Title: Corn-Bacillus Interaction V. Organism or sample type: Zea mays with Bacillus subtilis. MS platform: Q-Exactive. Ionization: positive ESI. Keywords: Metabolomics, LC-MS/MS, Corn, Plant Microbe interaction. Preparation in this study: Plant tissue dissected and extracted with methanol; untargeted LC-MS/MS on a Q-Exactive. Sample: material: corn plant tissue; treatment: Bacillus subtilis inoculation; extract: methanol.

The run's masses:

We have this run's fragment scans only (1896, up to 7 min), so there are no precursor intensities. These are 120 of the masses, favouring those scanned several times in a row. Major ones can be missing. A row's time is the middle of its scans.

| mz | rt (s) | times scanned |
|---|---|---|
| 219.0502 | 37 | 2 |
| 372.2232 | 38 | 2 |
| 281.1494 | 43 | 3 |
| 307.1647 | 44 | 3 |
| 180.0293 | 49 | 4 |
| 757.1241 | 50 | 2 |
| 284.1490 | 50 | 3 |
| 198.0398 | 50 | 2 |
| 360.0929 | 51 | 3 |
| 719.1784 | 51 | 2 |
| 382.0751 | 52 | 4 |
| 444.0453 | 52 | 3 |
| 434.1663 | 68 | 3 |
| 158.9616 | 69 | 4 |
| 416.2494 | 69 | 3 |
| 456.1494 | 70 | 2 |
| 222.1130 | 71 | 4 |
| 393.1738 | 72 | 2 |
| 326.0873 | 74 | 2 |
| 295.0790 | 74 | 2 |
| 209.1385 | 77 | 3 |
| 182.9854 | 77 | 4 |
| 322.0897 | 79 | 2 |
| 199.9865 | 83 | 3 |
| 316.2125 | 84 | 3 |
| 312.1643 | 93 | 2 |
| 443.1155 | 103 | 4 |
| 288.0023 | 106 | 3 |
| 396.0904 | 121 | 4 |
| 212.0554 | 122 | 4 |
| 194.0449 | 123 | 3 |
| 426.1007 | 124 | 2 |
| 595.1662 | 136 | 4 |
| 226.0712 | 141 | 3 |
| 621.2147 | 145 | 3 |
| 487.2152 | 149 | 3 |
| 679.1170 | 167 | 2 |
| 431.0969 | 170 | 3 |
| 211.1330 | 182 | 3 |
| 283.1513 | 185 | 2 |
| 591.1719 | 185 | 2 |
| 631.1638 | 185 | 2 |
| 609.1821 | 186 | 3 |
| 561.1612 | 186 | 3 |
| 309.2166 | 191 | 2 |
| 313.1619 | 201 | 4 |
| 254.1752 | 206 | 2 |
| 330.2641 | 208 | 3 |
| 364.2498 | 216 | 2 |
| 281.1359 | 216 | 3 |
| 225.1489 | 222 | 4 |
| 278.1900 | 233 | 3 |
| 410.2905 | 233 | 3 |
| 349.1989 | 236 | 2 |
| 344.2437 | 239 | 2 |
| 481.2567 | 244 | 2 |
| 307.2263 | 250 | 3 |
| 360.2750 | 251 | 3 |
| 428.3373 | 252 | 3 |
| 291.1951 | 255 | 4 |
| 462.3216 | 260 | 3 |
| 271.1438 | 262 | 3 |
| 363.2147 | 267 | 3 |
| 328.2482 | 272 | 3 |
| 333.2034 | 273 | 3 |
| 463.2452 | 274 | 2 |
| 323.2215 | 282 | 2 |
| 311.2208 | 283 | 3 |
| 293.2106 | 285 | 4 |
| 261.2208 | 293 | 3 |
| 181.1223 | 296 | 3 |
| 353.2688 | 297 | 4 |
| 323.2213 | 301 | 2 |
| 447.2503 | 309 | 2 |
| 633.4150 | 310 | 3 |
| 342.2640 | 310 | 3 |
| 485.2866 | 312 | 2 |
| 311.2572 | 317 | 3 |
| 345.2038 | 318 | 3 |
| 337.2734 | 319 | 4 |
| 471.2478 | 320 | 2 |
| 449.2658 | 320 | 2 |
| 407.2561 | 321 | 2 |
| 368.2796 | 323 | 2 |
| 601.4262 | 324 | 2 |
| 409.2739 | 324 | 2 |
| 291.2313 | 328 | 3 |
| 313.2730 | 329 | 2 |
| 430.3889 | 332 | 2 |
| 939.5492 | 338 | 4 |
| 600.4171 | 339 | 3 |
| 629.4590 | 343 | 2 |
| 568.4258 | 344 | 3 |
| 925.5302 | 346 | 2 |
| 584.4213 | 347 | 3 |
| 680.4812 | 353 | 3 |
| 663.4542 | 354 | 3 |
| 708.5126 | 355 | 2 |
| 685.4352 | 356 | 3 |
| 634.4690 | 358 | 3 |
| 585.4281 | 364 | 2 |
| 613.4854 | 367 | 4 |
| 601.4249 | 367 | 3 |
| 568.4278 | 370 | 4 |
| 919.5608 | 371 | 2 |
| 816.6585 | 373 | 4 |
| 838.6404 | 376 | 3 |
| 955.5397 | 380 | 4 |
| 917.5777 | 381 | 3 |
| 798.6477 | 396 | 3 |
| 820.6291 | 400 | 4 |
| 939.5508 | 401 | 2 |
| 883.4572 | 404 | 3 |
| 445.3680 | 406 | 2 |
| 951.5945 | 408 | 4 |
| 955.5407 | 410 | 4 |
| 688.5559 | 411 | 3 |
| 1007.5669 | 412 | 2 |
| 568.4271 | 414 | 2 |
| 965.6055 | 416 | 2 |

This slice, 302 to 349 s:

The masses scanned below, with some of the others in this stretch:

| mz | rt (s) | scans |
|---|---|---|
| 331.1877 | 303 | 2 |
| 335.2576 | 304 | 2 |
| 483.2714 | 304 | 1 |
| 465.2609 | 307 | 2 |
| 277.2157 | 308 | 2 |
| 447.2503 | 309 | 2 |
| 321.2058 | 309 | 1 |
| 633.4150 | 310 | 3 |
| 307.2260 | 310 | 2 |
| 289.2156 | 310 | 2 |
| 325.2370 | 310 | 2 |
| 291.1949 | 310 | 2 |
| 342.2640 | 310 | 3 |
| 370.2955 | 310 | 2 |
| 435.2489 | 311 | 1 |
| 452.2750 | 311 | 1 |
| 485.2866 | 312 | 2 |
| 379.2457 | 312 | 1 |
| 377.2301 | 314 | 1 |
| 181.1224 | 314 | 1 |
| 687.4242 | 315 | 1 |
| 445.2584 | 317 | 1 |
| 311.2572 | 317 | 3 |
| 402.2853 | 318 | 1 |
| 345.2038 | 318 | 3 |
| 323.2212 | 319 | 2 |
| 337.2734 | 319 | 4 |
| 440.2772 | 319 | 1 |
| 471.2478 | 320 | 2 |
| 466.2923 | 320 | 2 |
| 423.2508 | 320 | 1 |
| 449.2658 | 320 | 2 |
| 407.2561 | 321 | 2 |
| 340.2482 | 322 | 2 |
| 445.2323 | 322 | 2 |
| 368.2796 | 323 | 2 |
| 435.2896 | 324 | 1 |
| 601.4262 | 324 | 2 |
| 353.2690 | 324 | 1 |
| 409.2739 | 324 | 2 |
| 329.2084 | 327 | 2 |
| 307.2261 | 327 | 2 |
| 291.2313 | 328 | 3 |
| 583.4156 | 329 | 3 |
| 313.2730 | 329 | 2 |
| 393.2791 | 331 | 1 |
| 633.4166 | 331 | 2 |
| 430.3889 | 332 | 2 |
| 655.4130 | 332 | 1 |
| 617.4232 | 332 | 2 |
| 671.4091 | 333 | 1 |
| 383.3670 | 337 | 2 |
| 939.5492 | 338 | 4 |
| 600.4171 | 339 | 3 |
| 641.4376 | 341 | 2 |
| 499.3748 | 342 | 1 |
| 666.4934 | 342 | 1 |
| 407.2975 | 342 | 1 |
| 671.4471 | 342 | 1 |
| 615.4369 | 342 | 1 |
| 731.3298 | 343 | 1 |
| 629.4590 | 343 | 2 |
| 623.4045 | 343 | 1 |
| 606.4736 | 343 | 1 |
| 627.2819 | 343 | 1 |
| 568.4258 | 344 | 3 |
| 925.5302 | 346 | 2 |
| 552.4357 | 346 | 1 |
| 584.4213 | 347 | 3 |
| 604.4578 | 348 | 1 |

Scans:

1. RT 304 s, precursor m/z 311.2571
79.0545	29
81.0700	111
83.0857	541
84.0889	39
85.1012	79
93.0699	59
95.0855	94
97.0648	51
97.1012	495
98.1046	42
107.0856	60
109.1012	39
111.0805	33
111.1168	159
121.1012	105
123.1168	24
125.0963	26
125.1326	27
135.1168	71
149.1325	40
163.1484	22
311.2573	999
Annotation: Ion formula C19H35O3+; adduct and structure open.
Assigned peaks:
- 311.2573 = C19H35O3+ (precursor)
- 163.1484 = C12H19+ loss of C7H16O3
- 149.1325 = C11H17+ loss of C8H18O3
- 135.1168 = C10H15+ loss of C9H20O3
- 125.1326 = C9H17+ loss of C10H18O3
- 125.0963 = C8H13O+ loss of C11H22O2
- 123.1168 = C9H15+ loss of C10H20O3
- 121.1012 = C9H13+ loss of C10H22O3
- 111.1168 = C8H15+
- 111.0805 = C7H11O+
- 109.1012 = C8H13+
- 107.0856 = C8H11+
- 97.1012 = C7H13+
- 97.0648 = C6H9O+
- 95.0855 = C7H11+
- 93.0699 = C7H9+
- 85.1012 = C6H13+
- 83.0857 = C6H11+
- 81.0700 = C6H9+
- 79.0545 = C6H7+

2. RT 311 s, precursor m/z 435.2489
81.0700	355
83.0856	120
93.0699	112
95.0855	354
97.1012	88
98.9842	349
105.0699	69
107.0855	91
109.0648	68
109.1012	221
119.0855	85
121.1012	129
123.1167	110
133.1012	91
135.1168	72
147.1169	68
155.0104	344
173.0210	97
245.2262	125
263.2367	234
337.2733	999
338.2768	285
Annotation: A weak lead: LPA 18:2, C21H39O7P, [M+H]+.
Assigned peaks:
- 337.2733 = C21H37O3+ loss of H3PO4
- 263.2367 = C18H31O+ loss of C3H9O6P
- 245.2262 = C18H29+
- 173.0210 = C3H10O6P+
- 155.0104 = C3H8O5P+
- 147.1169 = C11H15+
- 135.1168 = C10H15+
- 133.1012 = C10H13+
- 123.1167 = C9H15+
- 121.1012 = C9H13+
- 119.0855 = C9H11+
- 109.1012 = C8H13+
- 109.0648 = C7H9O+
- 107.0855 = C8H11+
- 105.0699 = C8H9+
- 98.9842 = H4O4P+
- 97.1012 = C7H13+
- 95.0855 = C7H11+
- 93.0699 = C7H9+
- 83.0856 = C6H11+
- 81.0700 = C6H9+

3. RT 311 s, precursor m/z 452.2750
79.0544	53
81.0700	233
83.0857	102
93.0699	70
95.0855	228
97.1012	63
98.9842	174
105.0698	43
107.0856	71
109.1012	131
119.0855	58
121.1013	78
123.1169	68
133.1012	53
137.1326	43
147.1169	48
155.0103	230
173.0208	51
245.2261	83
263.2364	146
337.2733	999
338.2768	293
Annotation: Appears at about the same time as scan 2, and the two masses fit one molecule, C21H39O7P, as [M+H]+ there and [M+NH4]+ here. That would make the ion C21H43NO7P+.
Assigned peaks:
- 263.2364 = C18H31O+
- 245.2261 = C18H29+
- 173.0208 = C3H10O6P+
- 155.0103 = C3H8O5P+
- 147.1169 = C11H15+
- 137.1326 = C10H17+
- 133.1012 = C10H13+
- 123.1169 = C9H15+
- 121.1013 = C9H13+
- 119.0855 = C9H11+
- 109.1012 = C8H13+
- 107.0856 = C8H11+
- 105.0698 = C8H9+
- 98.9842 = H4O4P+
- 97.1012 = C7H13+
- 95.0855 = C7H11+
- 93.0699 = C7H9+
- 83.0857 = C6H11+
- 81.0700 = C6H9+
- 79.0544 = C6H7+

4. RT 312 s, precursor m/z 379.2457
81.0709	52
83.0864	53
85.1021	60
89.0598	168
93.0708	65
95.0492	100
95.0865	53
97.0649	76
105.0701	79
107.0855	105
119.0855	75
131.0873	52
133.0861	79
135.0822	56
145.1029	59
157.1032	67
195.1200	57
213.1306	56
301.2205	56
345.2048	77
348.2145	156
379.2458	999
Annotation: C20H36NaO5+; most likely C20H36O5 as [M+Na]+. No structure assigned.
Assigned peaks:
- 379.2458 = C20H36NaO5+ (precursor)
- 119.0855 = C9H11+
- 107.0855 = C8H11+
- 105.0701 = C8H9+
- 97.0649 = C6H9O+
- 95.0865 = C7H11+
- 95.0492 = C6H7O+
- 93.0708 = C7H9+
- 85.1021 = C6H13+
- 83.0864 = C6H11+
- 81.0709 = C6H9+

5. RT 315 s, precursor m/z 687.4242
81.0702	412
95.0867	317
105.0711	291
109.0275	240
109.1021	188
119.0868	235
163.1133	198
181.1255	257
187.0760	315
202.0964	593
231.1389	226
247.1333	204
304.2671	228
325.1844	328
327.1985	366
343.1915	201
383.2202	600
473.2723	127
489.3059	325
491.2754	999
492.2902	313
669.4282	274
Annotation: Small ions: 109.1021 C8H13+, 81.0702 C6H9+.

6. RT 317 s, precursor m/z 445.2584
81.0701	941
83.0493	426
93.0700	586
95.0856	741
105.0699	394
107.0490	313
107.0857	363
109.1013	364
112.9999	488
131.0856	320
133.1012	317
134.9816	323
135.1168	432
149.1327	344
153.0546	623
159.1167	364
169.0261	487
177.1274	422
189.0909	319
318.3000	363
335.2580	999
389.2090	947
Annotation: Best ion formula, uncertain: C26H37O6+.
Assigned peaks:
- 189.0909 = C12H13O2+
- 177.1274 = C12H17O+
- 159.1167 = C12H15+
- 153.0546 = C8H9O3+
- 149.1327 = C11H17+
- 135.1168 = C10H15+
- 133.1012 = C10H13+
- 131.0856 = C10H11+
- 109.1013 = C8H13+
- 107.0857 = C8H11+
- 107.0490 = C7H7O+
- 105.0699 = C8H9+
- 95.0856 = C7H11+
- 93.0700 = C7H9+
- 83.0493 = C5H7O+
- 81.0701 = C6H9+

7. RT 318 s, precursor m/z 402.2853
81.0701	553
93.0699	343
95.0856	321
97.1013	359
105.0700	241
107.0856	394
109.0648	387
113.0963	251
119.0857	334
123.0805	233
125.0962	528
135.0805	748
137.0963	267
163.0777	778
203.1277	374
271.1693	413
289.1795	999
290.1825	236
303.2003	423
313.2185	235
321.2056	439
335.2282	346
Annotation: Ion formula C21H40NO6+; adduct and structure open.
Assigned peaks:
- 321.2056 = C19H29O4+
- 289.1795 = C18H25O3+
- 271.1693 = C18H23O2+
- 203.1277 = C10H19O4+ loss of C11H21NO2
- 137.0963 = C9H13O+
- 135.0805 = C9H11O+
- 125.0962 = C8H13O+
- 123.0805 = C8H11O+
- 119.0857 = C9H11+
- 113.0963 = C7H13O+
- 109.0648 = C7H9O+
- 107.0856 = C8H11+
- 105.0700 = C8H9+
- 97.1013 = C7H13+
- 95.0856 = C7H11+
- 93.0699 = C7H9+
- 81.0701 = C6H9+

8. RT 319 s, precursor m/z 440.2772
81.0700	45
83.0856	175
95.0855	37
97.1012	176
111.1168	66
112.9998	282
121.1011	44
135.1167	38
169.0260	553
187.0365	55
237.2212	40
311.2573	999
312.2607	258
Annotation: C20H43NO7P+; most likely C20H39O7P as [M+NH4]+. No structure assigned. Class: Glycerophospholipids.
Ranked candidates for C20H39O7P [M+NH4]+:
- 19% CCCCCCC=CCCCCCCCC(=O)OCC(O)COP(=O)(O)OC (in silico)
- 81% not listed
Assigned peaks:
- 311.2573 = C19H35O3+
- 237.2212 = C16H29O+
- 187.0365 = C4H12O6P+
- 169.0260 = C4H10O5P+
- 121.1011 = C9H13+
- 112.9998 = CH6O4P+
- 111.1168 = C8H15+
- 97.1012 = C7H13+
- 83.0856 = C6H11+
- 81.0700 = C6H9+

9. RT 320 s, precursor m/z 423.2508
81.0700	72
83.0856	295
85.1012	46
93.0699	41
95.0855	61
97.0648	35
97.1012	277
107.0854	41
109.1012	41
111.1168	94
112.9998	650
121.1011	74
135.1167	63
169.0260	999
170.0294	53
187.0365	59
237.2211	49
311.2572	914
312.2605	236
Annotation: Elutes with scan 8, and together they fit one molecule, C20H39O7P, as [M+NH4]+ there and [M+H]+ here. So this ion is probably C20H40O7P+.
Ranked candidates for C20H39O7P [M+H]+:
- 18% CCCCCCC=CCCCCCCCC(=O)OCC(O)COP(=O)(O)OC (in silico)
- 82% not listed
Assigned peaks:
- 311.2572 = C19H35O3+ loss of CH5O4P
- 237.2211 = C16H29O+ loss of C4H11O6P
- 187.0365 = C4H12O6P+
- 169.0260 = C4H10O5P+
- 135.1167 = C10H15+
- 121.1011 = C9H13+
- 112.9998 = CH6O4P+
- 111.1168 = C8H15+
- 109.1012 = C8H13+
- 107.0854 = C8H11+
- 97.1012 = C7H13+
- 95.0855 = C7H11+
- 93.0699 = C7H9+
- 85.1012 = C6H13+
- 83.0856 = C6H11+
- 81.0700 = C6H9+

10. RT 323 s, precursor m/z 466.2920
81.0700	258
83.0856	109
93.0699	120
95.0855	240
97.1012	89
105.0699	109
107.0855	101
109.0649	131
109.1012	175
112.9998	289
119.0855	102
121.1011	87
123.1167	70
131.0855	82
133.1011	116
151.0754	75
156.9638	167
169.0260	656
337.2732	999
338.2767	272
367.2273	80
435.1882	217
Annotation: C22H45NO7P+; most likely C22H41O7P as [M+NH4]+. No structure assigned.
Ranked candidates for C22H41O7P [M+NH4]+:
- 52% CCCCCC=CCC=CCCCCCCCC(=O)OCC(O)COP(=O)(O)OC
- 4% CCCCCC=CCC=CCCCCCCCC(=O)OC(CO)COP(=O)(O)OC (in silico)
- 44% not listed
Assigned peaks:
- 337.2732 = C21H37O3+
- 169.0260 = C4H10O5P+
- 151.0754 = C9H11O2+
- 133.1011 = C10H13+
- 131.0855 = C10H11+
- 123.1167 = C9H15+
- 121.1011 = C9H13+
- 119.0855 = C9H11+
- 112.9998 = CH6O4P+
- 109.1012 = C8H13+
- 109.0649 = C7H9O+
- 107.0855 = C8H11+
- 105.0699 = C8H9+
- 97.1012 = C7H13+
- 95.0855 = C7H11+
- 93.0699 = C7H9+
- 83.0856 = C6H11+
- 81.0700 = C6H9+

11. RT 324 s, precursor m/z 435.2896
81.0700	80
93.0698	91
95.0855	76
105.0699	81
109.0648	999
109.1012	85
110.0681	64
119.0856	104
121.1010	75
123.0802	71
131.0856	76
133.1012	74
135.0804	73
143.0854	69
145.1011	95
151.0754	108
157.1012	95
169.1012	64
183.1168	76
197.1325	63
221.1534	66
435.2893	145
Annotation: Ion formula C29H39O3+; adduct and structure open.
Assigned peaks:
- 435.2893 = C29H39O3+ (precursor)
- 221.1534 = C14H21O2+
- 197.1325 = C15H17+
- 183.1168 = C14H15+
- 169.1012 = C13H13+
- 157.1012 = C12H13+
- 151.0754 = C9H11O2+
- 145.1011 = C11H13+
- 143.0854 = C11H11+
- 135.0804 = C9H11O+
- 133.1012 = C10H13+
- 131.0856 = C10H11+
- 123.0802 = C8H11O+
- 121.1010 = C9H13+
- 119.0856 = C9H11+
- 109.1012 = C8H13+
- 109.0648 = C7H9O+
- 105.0699 = C8H9+
- 95.0855 = C7H11+
- 93.0698 = C7H9+
- 81.0700 = C6H9+

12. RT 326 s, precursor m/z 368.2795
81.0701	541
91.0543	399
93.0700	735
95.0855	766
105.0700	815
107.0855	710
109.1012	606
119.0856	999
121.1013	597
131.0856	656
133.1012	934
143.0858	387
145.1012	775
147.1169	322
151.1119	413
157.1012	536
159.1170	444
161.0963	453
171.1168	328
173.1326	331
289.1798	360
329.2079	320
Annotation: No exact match. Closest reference: 7-hydroxy-1,4a-dimethyl-9-oxo-7-propan-2-yl-2,3,4,4b,5,6,10,10a-octahydrophenanthrene-1-carboxylic acid, CC(C)C1(O)C=C2C(=O)CC3C(C)(C(=O)O)CCCC3(C)C2CC1 ([M+NH4]+ 352.2482), shifted by +16.0313 (+CH4). That gives C21H34O4 ([M+NH4]+). Treat the relationship as a lead only.
Assigned peaks:
- 173.1326 = C13H17+
- 171.1168 = C13H15+
- 159.1170 = C12H15+
- 157.1012 = C12H13+
- 151.1119 = C10H15O+
- 147.1169 = C11H15+
- 145.1012 = C11H13+
- 143.0858 = C11H11+
- 133.1012 = C10H13+
- 131.0856 = C10H11+
- 121.1013 = C9H13+
- 119.0856 = C9H11+
- 109.1012 = C8H13+
- 107.0855 = C8H11+
- 105.0700 = C8H9+
- 95.0855 = C7H11+
- 93.0700 = C7H9+
- 91.0543 = C7H7+
- 81.0701 = C6H9+

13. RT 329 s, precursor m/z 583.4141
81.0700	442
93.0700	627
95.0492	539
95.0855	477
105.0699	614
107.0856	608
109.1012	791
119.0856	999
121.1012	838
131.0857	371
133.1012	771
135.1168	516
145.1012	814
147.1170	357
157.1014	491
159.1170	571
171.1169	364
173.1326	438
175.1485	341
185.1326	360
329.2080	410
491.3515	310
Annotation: Best ion formula, uncertain: C40H55O3+.
Assigned peaks:
- 491.3515 = C33H47O3+ loss of C7H8
- 185.1326 = C14H17+
- 175.1485 = C13H19+
- 173.1326 = C13H17+
- 171.1169 = C13H15+
- 159.1170 = C12H15+
- 157.1014 = C12H13+
- 147.1170 = C11H15+
- 145.1012 = C11H13+
- 135.1168 = C10H15+
- 133.1012 = C10H13+
- 131.0857 = C10H11+
- 121.1012 = C9H13+
- 119.0856 = C9H11+
- 109.1012 = C8H13+
- 107.0856 = C8H11+
- 105.0699 = C8H9+
- 95.0855 = C7H11+
- 95.0492 = C6H7O+
- 93.0700 = C7H9+
- 81.0700 = C6H9+

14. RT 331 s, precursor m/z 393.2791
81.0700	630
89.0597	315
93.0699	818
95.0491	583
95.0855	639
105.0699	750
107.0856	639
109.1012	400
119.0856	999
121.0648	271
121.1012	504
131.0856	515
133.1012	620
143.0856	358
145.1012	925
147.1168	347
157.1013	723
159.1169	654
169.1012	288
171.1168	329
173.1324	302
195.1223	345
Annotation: C27H37O2+; most likely C27H36O2 as [M+H]+. No structure assigned.
Ranked candidates for C27H36O2 [M+H]+:
- 37% 3-hydroxy-10'-apo-alpha-carotenal, CC(C=CC=O)=CC=CC=C(C)C=CC=C(C)C=CC1C(C)=CC(O)CC1(C)C
- 63% not listed
Assigned peaks:
- 173.1324 = C13H17+
- 171.1168 = C13H15+
- 169.1012 = C13H13+
- 159.1169 = C12H15+
- 157.1013 = C12H13+
- 147.1168 = C11H15+
- 145.1012 = C11H13+
- 143.0856 = C11H11+
- 133.1012 = C10H13+
- 131.0856 = C10H11+
- 121.1012 = C9H13+
- 121.0648 = C8H9O+
- 119.0856 = C9H11+
- 109.1012 = C8H13+
- 107.0856 = C8H11+
- 105.0699 = C8H9+
- 95.0855 = C7H11+
- 95.0491 = C6H7O+
- 93.0699 = C7H9+
- 81.0700 = C6H9+

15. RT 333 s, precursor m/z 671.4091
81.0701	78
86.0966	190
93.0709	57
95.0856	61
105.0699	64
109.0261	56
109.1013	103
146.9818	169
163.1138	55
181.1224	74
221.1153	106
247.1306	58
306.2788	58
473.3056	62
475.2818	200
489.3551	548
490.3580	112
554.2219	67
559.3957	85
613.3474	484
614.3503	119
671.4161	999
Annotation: Small ions: 109.1013 C8H13+, 105.0699 C8H9+, 95.0856 C7H11+, 93.0709 C7H9+, 86.0966 C5H12N+, 81.0701 C6H9+.

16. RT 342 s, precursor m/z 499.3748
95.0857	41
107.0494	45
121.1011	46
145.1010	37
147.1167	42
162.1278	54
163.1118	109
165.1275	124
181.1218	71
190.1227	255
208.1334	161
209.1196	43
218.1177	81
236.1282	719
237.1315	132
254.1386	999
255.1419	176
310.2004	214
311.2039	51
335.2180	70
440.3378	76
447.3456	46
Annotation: Best ion formula, uncertain: C27H51N2O6+.
Assigned peaks:
- 447.3456 = C23H47N2O6+ loss of C4H4
- 440.3378 = C25H46NO5+ loss of C2H5NO
- 335.2180 = C15H31N2O6+ loss of C12H20
- 310.2004 = C17H28NO4+ loss of C10H23NO2
- 254.1386 = C13H20NO4+
- 236.1282 = C13H18NO3+
- 218.1177 = C13H16NO2+
- 208.1334 = C12H18NO2+
- 190.1227 = C12H16NO+
- 181.1218 = C11H17O2+
- 165.1275 = C11H17O+
- 163.1118 = C11H15O+
- 162.1278 = C11H16N+
- 147.1167 = C11H15+
- 121.1011 = C9H13+
- 107.0494 = C7H7O+
- 95.0857 = C7H11+

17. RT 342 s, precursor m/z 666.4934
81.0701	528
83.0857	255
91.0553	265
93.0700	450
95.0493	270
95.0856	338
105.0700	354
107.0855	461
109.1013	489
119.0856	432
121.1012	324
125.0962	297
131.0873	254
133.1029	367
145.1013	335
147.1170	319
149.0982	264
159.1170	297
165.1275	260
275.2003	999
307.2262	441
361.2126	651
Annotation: Best ion formula, uncertain: C38H68NO8+. A better scan would help confirm this.
Assigned peaks:
- 307.2262 = C19H31O3+
- 275.2003 = C18H27O2+
- 165.1275 = C11H17O+
- 159.1170 = C12H15+
- 147.1170 = C11H15+
- 145.1013 = C11H13+
- 125.0962 = C8H13O+
- 121.1012 = C9H13+
- 119.0856 = C9H11+
- 109.1013 = C8H13+
- 107.0855 = C8H11+
- 105.0700 = C8H9+
- 95.0856 = C7H11+
- 95.0493 = C6H7O+
- 93.0700 = C7H9+
- 91.0553 = C7H7+
- 83.0857 = C6H11+
- 81.0701 = C6H9+

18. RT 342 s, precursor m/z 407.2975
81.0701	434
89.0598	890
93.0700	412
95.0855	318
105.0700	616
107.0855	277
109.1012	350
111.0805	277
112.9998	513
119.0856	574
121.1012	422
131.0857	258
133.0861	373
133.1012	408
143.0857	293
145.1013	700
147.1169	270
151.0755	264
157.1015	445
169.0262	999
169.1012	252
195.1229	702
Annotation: Best ion formula, uncertain: C28H39O2+. A better scan would help confirm this.
Assigned peaks:
- 169.1012 = C13H13+
- 157.1015 = C12H13+
- 151.0755 = C9H11O2+
- 147.1169 = C11H15+
- 145.1013 = C11H13+
- 143.0857 = C11H11+
- 133.1012 = C10H13+
- 131.0857 = C10H11+
- 121.1012 = C9H13+
- 119.0856 = C9H11+
- 111.0805 = C7H11O+
- 109.1012 = C8H13+
- 107.0855 = C8H11+
- 105.0700 = C8H9+
- 95.0855 = C7H11+
- 93.0700 = C7H9+
- 81.0701 = C6H9+

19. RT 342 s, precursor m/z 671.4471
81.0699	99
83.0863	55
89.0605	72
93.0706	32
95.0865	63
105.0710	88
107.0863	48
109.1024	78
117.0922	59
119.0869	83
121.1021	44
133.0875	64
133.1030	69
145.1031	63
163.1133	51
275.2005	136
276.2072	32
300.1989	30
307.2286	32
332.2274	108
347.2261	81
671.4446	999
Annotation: Small ions: 121.1021 C9H13+, 107.0863 C8H11+, 95.0865 C7H11+, 93.0706 C7H9+, 89.0605 C4H9O2+, 83.0863 C6H11+, 81.0699 C6H9+.

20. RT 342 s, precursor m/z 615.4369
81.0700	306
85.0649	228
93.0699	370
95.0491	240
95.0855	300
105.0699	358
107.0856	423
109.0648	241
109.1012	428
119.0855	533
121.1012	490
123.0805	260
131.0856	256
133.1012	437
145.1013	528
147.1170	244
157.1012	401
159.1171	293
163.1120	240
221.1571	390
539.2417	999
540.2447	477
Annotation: Best ion formula, uncertain: C41H59O4+. A better scan would help confirm this.
Assigned peaks:
- 163.1120 = C11H15O+
- 159.1171 = C12H15+
- 157.1012 = C12H13+
- 147.1170 = C11H15+
- 145.1013 = C11H13+
- 133.1012 = C10H13+
- 131.0856 = C10H11+
- 123.0805 = C8H11O+
- 121.1012 = C9H13+
- 119.0855 = C9H11+
- 109.1012 = C8H13+
- 109.0648 = C7H9O+
- 107.0856 = C8H11+
- 105.0699 = C8H9+
- 95.0855 = C7H11+
- 95.0491 = C6H7O+
- 93.0699 = C7H9+
- 85.0649 = C5H9O+
- 81.0700 = C6H9+

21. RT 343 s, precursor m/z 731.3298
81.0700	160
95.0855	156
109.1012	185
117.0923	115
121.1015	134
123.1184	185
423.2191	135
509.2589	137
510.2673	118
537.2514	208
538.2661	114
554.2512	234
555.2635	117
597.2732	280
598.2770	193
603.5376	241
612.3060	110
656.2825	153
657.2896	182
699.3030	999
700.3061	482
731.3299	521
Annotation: Neutral losses: CH4O to 699.3030. Small ions: 121.1015 C9H13+, 109.1012 C8H13+, 95.0855 C7H11+, 81.0700 C6H9+. Tentative formulas, best first: C38H51O14+ 0.15.

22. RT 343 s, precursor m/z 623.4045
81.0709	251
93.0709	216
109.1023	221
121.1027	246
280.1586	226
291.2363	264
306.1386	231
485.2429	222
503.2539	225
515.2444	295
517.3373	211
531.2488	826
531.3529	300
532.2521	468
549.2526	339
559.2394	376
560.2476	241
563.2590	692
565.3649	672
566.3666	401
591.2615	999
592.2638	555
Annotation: Small ions: 93.0709 C7H9+, 81.0709 C6H9+.

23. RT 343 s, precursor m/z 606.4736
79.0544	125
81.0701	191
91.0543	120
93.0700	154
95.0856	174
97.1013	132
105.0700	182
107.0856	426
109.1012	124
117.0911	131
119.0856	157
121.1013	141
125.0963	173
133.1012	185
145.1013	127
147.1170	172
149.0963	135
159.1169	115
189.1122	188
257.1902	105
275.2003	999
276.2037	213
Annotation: Tentative formulas, best first: C36H64NO6+ 0.61. If right, neutral C36H60O6, [M+NH4]+. Under C36H64NO6+: fragment formulas: 275.2003 C18H27O2+, 257.1902 C18H25O+, 189.1122 C9H17O4+, 159.1169 C12H15+, 149.0963 C10H13O+, 147.1170 C11H15+, 145.1013 C11H13+, 133.1012 C10H13+, 125.0963 C8H13O+, 121.1013 C9H13+, 119.0856 C9H11+, 117.0911 C6H13O2+, 109.1012 C8H13+, 107.0856 C8H11+, 105.0700 C8H9+, 97.1013 C7H13+, 95.0856 C7H11+, 93.0700 C7H9+, 91.0543 C7H7+, 81.0701 C6H9+, 79.0544 C6H7+.

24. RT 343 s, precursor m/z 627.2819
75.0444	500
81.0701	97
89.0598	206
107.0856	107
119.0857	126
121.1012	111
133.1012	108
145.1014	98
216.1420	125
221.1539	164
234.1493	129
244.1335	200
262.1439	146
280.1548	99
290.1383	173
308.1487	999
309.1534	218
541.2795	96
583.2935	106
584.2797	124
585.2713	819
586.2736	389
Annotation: Neutral losses: C2H2O to 585.2713, CO2 to 583.2935. Small ions: 145.1014 C11H13+, 133.1012 C10H13+, 121.1012 C9H13+, 119.0857 C9H11+, 107.0856 C8H11+, 89.0598 C4H9O2+, 81.0701 C6H9+, 75.0444 C3H7O2+.

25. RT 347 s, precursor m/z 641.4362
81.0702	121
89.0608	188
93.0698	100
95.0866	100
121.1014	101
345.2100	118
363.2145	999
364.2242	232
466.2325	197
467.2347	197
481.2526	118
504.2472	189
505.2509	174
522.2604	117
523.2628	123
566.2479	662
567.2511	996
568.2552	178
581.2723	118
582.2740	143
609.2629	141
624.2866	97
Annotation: Best ion formula, uncertain: C37H62NaO7+. A better scan would help confirm this.

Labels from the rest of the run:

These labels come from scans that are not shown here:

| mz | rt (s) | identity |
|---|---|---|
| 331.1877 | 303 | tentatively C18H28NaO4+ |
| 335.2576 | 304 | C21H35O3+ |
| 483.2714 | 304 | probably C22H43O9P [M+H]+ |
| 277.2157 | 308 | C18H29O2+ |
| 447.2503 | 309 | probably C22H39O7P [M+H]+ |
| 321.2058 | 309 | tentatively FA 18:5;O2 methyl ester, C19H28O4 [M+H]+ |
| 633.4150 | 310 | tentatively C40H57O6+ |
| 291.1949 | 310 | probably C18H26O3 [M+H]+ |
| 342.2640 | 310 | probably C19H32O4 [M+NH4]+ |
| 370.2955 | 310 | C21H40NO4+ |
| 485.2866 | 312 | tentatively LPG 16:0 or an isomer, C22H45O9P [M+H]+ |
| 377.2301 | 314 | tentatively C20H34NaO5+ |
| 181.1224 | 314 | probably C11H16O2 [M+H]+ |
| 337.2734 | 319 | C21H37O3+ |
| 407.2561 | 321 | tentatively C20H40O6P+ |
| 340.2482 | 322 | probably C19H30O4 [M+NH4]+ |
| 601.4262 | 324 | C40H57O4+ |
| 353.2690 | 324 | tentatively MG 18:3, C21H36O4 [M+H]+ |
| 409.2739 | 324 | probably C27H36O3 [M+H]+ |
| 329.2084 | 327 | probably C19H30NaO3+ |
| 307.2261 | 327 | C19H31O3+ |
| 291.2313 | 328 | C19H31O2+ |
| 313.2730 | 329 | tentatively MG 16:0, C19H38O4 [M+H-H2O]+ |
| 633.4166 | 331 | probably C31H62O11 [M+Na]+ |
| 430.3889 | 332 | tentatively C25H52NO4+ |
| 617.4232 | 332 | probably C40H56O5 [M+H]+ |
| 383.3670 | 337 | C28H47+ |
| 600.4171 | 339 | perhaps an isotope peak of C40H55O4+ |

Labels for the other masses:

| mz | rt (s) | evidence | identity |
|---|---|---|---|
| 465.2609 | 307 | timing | probably [M+H-H2O]+ of the molecule that gives 483.2714 (C22H43O9P) |
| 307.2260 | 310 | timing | probably [M+H-H2O]+ of the molecule that gives 342.2640 (C19H32O4) |
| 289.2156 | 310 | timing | probably [M+H-2H2O]+ of the molecule that gives 342.2640 (C19H32O4) |
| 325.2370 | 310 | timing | probably [M+H]+ of the molecule that gives 342.2640 (C19H32O4) |
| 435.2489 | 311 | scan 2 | tentatively LPA 18:2, C21H39O7P [M+H]+ |
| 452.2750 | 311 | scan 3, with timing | probably [M+NH4]+ of the molecule that gives 435.2489 (tentatively LPA 18:2) |
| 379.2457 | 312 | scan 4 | probably C20H36O5 [M+Na]+ |
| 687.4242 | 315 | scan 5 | unknown |
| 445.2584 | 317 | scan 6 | tentatively C26H37O6+ |
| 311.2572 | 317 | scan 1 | C19H35O3+ |
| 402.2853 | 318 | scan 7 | C21H40NO6+ |
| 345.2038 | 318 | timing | probably [M+Na]+ of the molecule that gives 340.2482 (C19H30O4) |
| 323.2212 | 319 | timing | probably [M+H]+ of the molecule that gives 340.2482 (C19H30O4) |
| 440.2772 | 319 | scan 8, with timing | probably [M+NH4]+ of the molecule that gives 423.2508 (C20H39O7P) |
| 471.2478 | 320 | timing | probably [M+Na]+ of the molecule that gives 466.2923 (C22H41O7P) |
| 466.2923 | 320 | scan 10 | probably C22H41O7P [M+NH4]+ |
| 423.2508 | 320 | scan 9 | probably C20H39O7P [M+H]+ |
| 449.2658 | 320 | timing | probably [M+H]+ of the molecule that gives 466.2923 (C22H41O7P) |
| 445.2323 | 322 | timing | probably [M+Na]+ of the molecule that gives 423.2508 (C20H39O7P) |
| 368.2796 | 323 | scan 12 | probably C21H34O4 [M+NH4]+ |
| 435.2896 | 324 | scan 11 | C29H39O3+ |
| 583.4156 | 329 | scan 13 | tentatively C40H55O3+ |
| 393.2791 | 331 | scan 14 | probably C27H36O2 [M+H]+ |
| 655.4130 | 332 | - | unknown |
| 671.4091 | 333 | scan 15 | unknown |
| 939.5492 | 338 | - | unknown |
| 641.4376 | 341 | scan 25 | tentatively C37H62NaO7+ |
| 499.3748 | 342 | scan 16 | tentatively C27H51N2O6+ |
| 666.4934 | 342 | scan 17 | tentatively C38H68NO8+ |
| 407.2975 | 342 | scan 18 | tentatively C28H39O2+ |
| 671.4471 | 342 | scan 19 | unknown |
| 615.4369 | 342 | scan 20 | tentatively C41H59O4+ |
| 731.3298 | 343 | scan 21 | unknown |
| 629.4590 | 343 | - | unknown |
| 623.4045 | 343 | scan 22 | unknown |
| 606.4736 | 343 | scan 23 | unknown |
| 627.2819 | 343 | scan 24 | unknown |
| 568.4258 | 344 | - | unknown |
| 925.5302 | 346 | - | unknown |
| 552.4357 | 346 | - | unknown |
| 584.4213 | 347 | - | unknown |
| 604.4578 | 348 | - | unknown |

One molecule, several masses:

- At 304 s, 2 masses probably come from one molecule, C22H43O9P: 483.2714 [M+H]+ and 465.2609 [M+H-H2O]+.
- At 310 s, 4 masses probably come from one molecule, C19H32O4: 342.2640 [M+NH4]+, 325.2370 [M+H]+, 307.2260 [M+H-H2O]+ and 289.2156 [M+H-2H2O]+.
- At 311 s, 2 masses probably come from one molecule, tentatively LPA 18:2 (C21H39O7P): 435.2489 [M+H]+ and 452.2750 [M+NH4]+.
- At 320 s, 3 masses probably come from one molecule, C22H41O7P: 466.2923 [M+NH4]+, 449.2658 [M+H]+ and 471.2478 [M+Na]+.
- At 320 s, 3 masses probably come from one molecule, C20H39O7P: 423.2508 [M+H]+, 445.2323 [M+Na]+ and 440.2772 [M+NH4]+.
- At 322 s, 3 masses probably come from one molecule, C19H30O4: 340.2482 [M+NH4]+, 323.2212 [M+H]+ and 345.2038 [M+Na]+.